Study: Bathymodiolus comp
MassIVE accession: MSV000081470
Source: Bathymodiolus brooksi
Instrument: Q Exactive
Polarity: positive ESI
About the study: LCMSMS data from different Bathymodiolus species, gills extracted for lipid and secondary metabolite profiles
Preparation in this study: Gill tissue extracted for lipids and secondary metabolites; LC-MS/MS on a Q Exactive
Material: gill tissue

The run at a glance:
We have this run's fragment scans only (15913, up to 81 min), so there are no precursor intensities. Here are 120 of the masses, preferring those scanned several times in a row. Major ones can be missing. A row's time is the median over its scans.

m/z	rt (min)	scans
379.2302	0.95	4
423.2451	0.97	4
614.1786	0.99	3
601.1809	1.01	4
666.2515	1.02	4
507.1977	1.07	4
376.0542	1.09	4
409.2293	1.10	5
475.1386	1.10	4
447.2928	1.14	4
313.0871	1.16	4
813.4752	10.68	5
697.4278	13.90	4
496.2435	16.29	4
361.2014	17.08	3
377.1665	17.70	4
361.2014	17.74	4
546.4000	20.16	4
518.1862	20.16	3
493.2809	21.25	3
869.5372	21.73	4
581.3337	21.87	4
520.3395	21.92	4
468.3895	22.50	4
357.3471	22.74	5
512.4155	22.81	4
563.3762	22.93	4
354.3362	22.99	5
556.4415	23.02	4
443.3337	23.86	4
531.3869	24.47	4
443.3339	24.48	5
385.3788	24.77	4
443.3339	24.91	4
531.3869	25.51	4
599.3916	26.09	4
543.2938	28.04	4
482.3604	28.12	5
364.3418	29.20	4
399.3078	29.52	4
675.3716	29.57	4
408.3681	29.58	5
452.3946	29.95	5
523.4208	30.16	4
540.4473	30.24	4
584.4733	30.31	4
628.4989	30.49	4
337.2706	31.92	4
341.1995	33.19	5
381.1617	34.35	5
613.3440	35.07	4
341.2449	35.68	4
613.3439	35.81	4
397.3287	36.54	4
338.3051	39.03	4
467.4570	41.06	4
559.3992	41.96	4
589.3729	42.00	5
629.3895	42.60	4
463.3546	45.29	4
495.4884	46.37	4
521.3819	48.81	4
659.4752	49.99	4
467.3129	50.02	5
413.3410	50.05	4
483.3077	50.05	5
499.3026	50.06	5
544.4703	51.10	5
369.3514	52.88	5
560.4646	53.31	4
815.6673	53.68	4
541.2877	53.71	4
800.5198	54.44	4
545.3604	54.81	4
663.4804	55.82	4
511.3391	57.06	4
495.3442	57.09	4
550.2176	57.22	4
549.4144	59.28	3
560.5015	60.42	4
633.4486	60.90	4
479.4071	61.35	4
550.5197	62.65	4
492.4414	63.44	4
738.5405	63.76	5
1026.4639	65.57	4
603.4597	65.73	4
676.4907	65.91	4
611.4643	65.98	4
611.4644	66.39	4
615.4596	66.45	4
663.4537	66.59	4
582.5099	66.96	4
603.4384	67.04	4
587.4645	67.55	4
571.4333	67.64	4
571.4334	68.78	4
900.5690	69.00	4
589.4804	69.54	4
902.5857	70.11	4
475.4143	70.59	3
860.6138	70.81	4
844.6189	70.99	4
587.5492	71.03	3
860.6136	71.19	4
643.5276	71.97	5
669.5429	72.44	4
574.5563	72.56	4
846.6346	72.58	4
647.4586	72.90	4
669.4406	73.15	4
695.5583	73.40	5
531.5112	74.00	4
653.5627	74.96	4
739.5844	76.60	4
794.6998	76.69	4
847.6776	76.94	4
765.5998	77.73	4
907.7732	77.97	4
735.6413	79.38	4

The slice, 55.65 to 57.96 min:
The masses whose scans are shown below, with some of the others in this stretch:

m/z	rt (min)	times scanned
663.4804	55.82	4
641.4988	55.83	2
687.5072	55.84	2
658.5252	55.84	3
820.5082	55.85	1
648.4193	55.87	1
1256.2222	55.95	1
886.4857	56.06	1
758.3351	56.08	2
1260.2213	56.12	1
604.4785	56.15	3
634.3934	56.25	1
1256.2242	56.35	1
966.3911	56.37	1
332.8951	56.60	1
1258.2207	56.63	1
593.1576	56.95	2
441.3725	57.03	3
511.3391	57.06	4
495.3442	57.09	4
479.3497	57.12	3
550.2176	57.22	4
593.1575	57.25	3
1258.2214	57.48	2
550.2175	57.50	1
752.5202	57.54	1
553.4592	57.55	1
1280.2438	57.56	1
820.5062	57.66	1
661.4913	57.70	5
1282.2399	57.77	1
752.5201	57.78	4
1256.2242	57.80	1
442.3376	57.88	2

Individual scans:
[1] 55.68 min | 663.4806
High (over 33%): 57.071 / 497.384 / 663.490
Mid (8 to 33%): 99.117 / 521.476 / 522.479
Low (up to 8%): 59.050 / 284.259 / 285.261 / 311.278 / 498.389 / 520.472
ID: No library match. Formula: undetermined. Small ions: 99.117 C7H15+, 59.050 C3H7O+.

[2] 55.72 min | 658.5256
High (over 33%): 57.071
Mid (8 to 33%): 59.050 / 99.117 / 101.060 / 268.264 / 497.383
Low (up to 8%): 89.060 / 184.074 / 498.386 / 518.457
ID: Ion formula probably C37H72NO8+. Confidence 0.51.
Assigned peaks:
  57.071 C4H9+
  59.050 C3H7O+
  99.117 C7H15+
  101.060 C5H9O2+
  268.264 C17H34NO+

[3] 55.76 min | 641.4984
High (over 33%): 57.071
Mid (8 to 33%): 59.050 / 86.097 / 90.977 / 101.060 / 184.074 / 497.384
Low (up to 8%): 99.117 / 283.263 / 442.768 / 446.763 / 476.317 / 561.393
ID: Tentatively CCCCC(CC)C(=O)OCC(COC(=O)C(CC)CCCC)(COC(=O)C(CC)CCCC)COC(=O)C(CC)CCCC or a related isomer (C37H68O8, [M+H]+). Confidence 0.50.
Assigned peaks:
  57.071 C4H9+
  59.050 C3H7O+
  99.117 C7H15+
  101.060 C5H9O2+
  497.384 C29H53O6+
Ranked candidates for C37H68O8 [M+H]+:
  CCCCC(CC)C(=O)OCC(COC(=O)C(CC)CCCC)(COC(=O)C(CC)CCCC)COC(=O)C(CC)CCCC 0.39
  CCCC(CCC)C(=O)OCC(COC(=O)C(CCC)CCC)(COC(=O)C(CCC)CCC)COC(=O)C(CCC)CCC 0.05
  [3-octanoyloxy-2,2-bis(octanoyloxymethyl)propyl] octanoate, CCCCCCCC(=O)OCC(COC(=O)CCCCCCC)(COC(=O)CCCCCCC)COC(=O)CCCCCCC 0.05
  something else 0.51

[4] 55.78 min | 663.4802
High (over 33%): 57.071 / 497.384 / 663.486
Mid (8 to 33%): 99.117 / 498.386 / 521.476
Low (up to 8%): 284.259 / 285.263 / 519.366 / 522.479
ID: Comes out with scan 3, and together they fit one molecule, C37H68O8, as [M+H]+ there and [M+Na]+ here. So this ion is probably C37H68NaO8+.
Assigned peaks:
  57.071 C4H9+
  99.117 C7H15+
  663.486 C37H68NaO8+ precursor
Ranked candidates for C37H68O8 [M+Na]+:
  CCCCC(CC)C(=O)OCC(COC(=O)C(CC)CCCC)(COC(=O)C(CC)CCCC)COC(=O)C(CC)CCCC 0.39
  [3-octanoyloxy-2,2-bis(octanoyloxymethyl)propyl] octanoate, CCCCCCCC(=O)OCC(COC(=O)CCCCCCC)(COC(=O)CCCCCCC)COC(=O)CCCCCCC 0.07
  something else 0.54

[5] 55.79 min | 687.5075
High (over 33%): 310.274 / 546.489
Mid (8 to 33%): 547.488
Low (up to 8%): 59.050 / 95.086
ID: Ion formula probably C37H72N2O7P+. Confidence 0.69.
Assigned peaks:
  546.489 C35H64NO3+
  547.488 C32H68O4P+

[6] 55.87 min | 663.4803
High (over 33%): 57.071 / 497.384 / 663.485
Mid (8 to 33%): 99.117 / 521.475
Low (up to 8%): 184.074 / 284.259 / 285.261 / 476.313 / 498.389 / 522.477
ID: Elutes with scan 3, and the two masses fit one molecule, C37H68O8, as [M+H]+ there and [M+Na]+ here. So this ion is probably C37H68NaO8+.
Assigned peaks:
  57.071 C4H9+
  99.117 C7H15+
  663.485 C37H68NaO8+ precursor
Ranked candidates for C37H68O8 [M+Na]+:
  CCCCC(CC)C(=O)OCC(COC(=O)C(CC)CCCC)(COC(=O)C(CC)CCCC)COC(=O)C(CC)CCCC 0.44
  [3-octanoyloxy-2,2-bis(octanoyloxymethyl)propyl] octanoate, CCCCCCCC(=O)OCC(COC(=O)CCCCCCC)(COC(=O)CCCCCCC)COC(=O)CCCCCCC 0.05
  CCCC(CCC)C(=O)OCC(COC(=O)C(CCC)CCC)(COC(=O)C(CCC)CCC)COC(=O)C(CCC)CCC 0.04
  something else 0.47

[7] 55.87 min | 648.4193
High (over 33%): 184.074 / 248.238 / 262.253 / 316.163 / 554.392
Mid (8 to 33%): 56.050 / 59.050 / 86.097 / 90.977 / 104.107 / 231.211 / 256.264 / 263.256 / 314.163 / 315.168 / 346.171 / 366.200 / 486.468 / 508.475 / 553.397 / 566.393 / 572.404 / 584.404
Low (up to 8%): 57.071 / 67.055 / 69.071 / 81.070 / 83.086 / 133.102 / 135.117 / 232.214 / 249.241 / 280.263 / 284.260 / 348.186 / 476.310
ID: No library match. Formula: undetermined. Small ions: 104.107 C5H14NO+, 86.097 C5H12N+.

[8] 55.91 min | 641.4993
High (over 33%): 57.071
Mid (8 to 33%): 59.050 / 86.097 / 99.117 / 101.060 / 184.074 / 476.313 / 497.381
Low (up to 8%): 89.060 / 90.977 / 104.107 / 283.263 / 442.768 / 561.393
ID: Likely formula C37H68O8 ([M+H]+, ion C37H69O8+). Confidence 0.75.
Assigned peaks:
  57.071 C4H9+
  59.050 C3H7O+
  99.117 C7H15+
  101.060 C5H9O2+
Ranked candidates for C37H68O8 [M+H]+:
  CCCCC(CC)C(=O)OCC(COC(=O)C(CC)CCCC)(COC(=O)C(CC)CCCC)COC(=O)C(CC)CCCC 0.39
  CCCC(CCC)C(=O)OCC(COC(=O)C(CCC)CCC)(COC(=O)C(CCC)CCC)COC(=O)C(CCC)CCC 0.05
  [3-octanoyloxy-2,2-bis(octanoyloxymethyl)propyl] octanoate, CCCCCCCC(=O)OCC(COC(=O)CCCCCCC)(COC(=O)CCCCCCC)COC(=O)CCCCCCC 0.05
  something else 0.51

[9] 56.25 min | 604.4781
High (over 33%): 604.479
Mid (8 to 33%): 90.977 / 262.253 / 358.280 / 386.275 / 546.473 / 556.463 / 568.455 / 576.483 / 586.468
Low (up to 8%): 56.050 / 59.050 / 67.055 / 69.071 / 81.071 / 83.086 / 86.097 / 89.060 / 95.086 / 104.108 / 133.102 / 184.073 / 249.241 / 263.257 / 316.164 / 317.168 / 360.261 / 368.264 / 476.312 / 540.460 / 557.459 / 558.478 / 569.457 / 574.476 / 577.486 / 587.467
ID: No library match. Formula: undetermined. Small ions: 133.102 C10H13+, 104.108 C5H14NO+, 95.086 C7H11+, 89.060 C4H9O2+, 86.097 C5H12N+, 83.086 C6H11+, 81.071 C6H9+, 67.055 C5H7+, 59.050 C3H7O+, 56.050 C3H6N+.

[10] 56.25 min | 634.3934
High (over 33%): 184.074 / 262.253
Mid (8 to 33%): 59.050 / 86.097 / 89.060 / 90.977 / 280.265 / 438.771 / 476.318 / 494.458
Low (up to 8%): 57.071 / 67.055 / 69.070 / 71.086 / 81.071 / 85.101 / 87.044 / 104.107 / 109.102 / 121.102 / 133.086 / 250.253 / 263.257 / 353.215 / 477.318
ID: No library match. Formula: undetermined. Small ions: 104.107 C5H14NO+, 89.060 C4H9O2+, 86.097 C5H12N+, 69.070 C5H9+. Possible markers: 89.060 (polyethylene glycol unit).

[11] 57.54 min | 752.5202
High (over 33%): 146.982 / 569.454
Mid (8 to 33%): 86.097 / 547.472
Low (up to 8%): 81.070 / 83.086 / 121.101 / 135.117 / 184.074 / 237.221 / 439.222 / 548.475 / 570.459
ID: Ion formula C40H76NNaO8P+; adduct and structure open. Confidence 0.93. Likely class: Glycerophospholipids.
Assigned peaks:
  86.097 C5H12N+
  146.982 C2H5NaO4P+

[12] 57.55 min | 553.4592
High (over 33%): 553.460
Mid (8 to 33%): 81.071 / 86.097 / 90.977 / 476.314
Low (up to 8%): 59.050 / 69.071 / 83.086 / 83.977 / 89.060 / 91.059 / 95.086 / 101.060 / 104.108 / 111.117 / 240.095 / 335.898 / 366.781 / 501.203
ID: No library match. Formula: undetermined. Small ions: 111.117 C8H15+, 104.108 C5H14NO+, 101.060 C5H9O2+, 95.086 C7H11+, 89.060 C4H9O2+, 86.097 C5H12N+, 83.086 C6H11+, 69.071 C5H9+. Possible markers: 104.108 (choline), 89.060 (polyethylene glycol unit), 86.097 (leucine or isoleucine immonium).

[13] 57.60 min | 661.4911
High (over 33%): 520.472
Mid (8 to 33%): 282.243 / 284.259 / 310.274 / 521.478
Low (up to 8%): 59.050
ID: Likely formula C35H69N2O7P ([M+H]+, ion C35H70N2O7P+).

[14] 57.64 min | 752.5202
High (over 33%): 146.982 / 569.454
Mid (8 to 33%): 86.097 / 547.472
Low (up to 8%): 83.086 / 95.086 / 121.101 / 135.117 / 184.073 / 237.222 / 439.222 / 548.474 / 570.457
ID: Ion formula C40H76NNaO8P+; adduct and structure open. Confidence 0.93. Likely class: Glycerophospholipids.
Assigned peaks:
  83.086 C6H11+
  86.097 C5H12N+
  146.982 C2H5NaO4P+

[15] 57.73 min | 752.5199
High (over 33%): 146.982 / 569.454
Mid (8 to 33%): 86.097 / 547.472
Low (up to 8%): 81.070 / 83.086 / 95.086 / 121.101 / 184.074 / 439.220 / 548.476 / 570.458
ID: Ion formula C40H76NNaO8P+; adduct and structure open. Confidence 0.93. Likely class: Glycerophospholipids.
Assigned peaks:
  86.097 C5H12N+
  146.982 C2H5NaO4P+

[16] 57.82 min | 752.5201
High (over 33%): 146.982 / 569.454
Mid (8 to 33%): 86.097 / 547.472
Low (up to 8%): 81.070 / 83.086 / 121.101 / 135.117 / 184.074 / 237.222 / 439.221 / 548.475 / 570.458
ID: Ion formula C40H76NNaO8P+; adduct and structure open. Confidence 0.93. Likely class: Glycerophospholipids.
Assigned peaks:
  86.097 C5H12N+
  146.982 C2H5NaO4P+
  569.454 C35H62NaO4+

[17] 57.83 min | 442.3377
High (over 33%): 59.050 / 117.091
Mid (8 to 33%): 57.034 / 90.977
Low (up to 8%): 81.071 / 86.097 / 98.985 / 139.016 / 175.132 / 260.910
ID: [M+NH4]+ of C21H44O8: PPG (7), CC(O)COC(C)COC(C)COC(C)COC(C)COC(C)COC(C)CO, or an isomer much like it. Confidence 0.92. Likely class: Organooxygen compounds.
Assigned peaks:
  57.034 C3H5O+
  59.050 C3H7O+
  81.071 C6H9+
  117.091 C6H13O2+
Ranked candidates for C21H44O8 [M+NH4]+:
  PPG (7), CC(O)COC(C)COC(C)COC(C)COC(C)COC(C)COC(C)CO 0.34
  CC(O)COCC(C)OCC(C)OCC(C)OCC(C)OCC(C)OCC(C)O 0.06
  something else 0.60

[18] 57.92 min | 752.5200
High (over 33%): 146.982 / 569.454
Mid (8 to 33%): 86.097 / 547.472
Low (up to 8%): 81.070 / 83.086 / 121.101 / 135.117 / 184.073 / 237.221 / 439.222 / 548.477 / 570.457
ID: Ion formula C40H76NNaO8P+; adduct and structure open. Confidence 0.93. Likely class: Glycerophospholipids.
Assigned peaks:
  86.097 C5H12N+
  146.982 C2H5NaO4P+

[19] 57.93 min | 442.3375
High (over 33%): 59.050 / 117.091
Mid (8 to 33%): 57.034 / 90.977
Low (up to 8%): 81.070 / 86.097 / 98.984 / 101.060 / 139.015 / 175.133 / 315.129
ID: [M+NH4]+ of C21H44O8: PPG (7), CC(O)COC(C)COC(C)COC(C)COC(C)COC(C)COC(C)CO, or an isomer much like it. Confidence 0.92. Likely class: Organooxygen compounds.
Assigned peaks:
  57.034 C3H5O+
  59.050 C3H7O+
  81.070 C6H9+
  117.091 C6H13O2+
  175.133 C9H19O3+
Ranked candidates for C21H44O8 [M+NH4]+:
  PPG (7), CC(O)COC(C)COC(C)COC(C)COC(C)COC(C)COC(C)CO 0.34
  CC(O)COCC(C)OCC(C)OCC(C)OCC(C)OCC(C)OCC(C)O 0.06
  something else 0.60

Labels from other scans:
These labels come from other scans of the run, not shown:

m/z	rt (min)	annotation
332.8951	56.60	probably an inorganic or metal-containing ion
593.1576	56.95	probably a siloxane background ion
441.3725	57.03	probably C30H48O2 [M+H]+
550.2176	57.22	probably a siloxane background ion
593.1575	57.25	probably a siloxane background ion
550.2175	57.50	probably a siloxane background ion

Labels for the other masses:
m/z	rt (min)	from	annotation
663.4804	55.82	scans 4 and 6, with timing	probably [M+Na]+ of the molecule that gives 641.4988 (C37H68O8), usually a lab contaminant
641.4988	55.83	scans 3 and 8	tentatively CCCCC(CC)C(=O)OCC(COC(=O)C(CC)CCCC)(COC(=O)C(CC)CCCC)COC(=O)C(CC)CCCC or an isomer, C37H68O8 [M+H]+, usually a lab contaminant
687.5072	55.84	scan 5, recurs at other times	tentatively C37H72N2O7P+ (perhaps background, or a peak's tail)
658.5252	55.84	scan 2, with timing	probably [M+NH4]+ of the molecule that gives 641.4988 (C37H68O8), usually a lab contaminant
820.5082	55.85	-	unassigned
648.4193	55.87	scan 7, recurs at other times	unassigned (perhaps background, or a peak's tail)
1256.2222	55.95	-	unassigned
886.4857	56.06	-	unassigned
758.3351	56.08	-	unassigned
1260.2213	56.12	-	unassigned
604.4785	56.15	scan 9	unassigned
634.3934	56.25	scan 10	unassigned
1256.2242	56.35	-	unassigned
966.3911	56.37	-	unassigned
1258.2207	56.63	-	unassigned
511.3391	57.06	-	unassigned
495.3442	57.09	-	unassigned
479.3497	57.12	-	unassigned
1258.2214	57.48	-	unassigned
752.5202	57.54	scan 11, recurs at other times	C40H76NNaO8P+ (perhaps background, or a peak's tail)
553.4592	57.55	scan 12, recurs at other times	unassigned (perhaps background, or a peak's tail)
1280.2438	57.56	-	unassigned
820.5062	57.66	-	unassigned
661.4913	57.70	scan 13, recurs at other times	probably C35H69N2O7P [M+H]+ (perhaps background, or a peak's tail)
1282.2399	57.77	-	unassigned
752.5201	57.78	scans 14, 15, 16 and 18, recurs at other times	C40H76NNaO8P+ (perhaps background, or a peak's tail)
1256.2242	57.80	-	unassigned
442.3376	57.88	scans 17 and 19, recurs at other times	PPG (7) or an isomer, C21H44O8 [M+NH4]+, usually a lab contaminant (perhaps background, or a peak's tail)

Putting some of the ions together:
- At 55.83 min, 3 masses probably come from one molecule, tentatively CCCCC(CC)C(=O)OCC(COC(=O)C(CC)CCCC)(COC(=O)C(CC)CCCC)COC(=O)C(CC)CCCC or an isomer (C37H68O8), usually a lab contaminant: 641.4988 [M+H]+, 663.4804 [M+Na]+ and 658.5252 [M+NH4]+.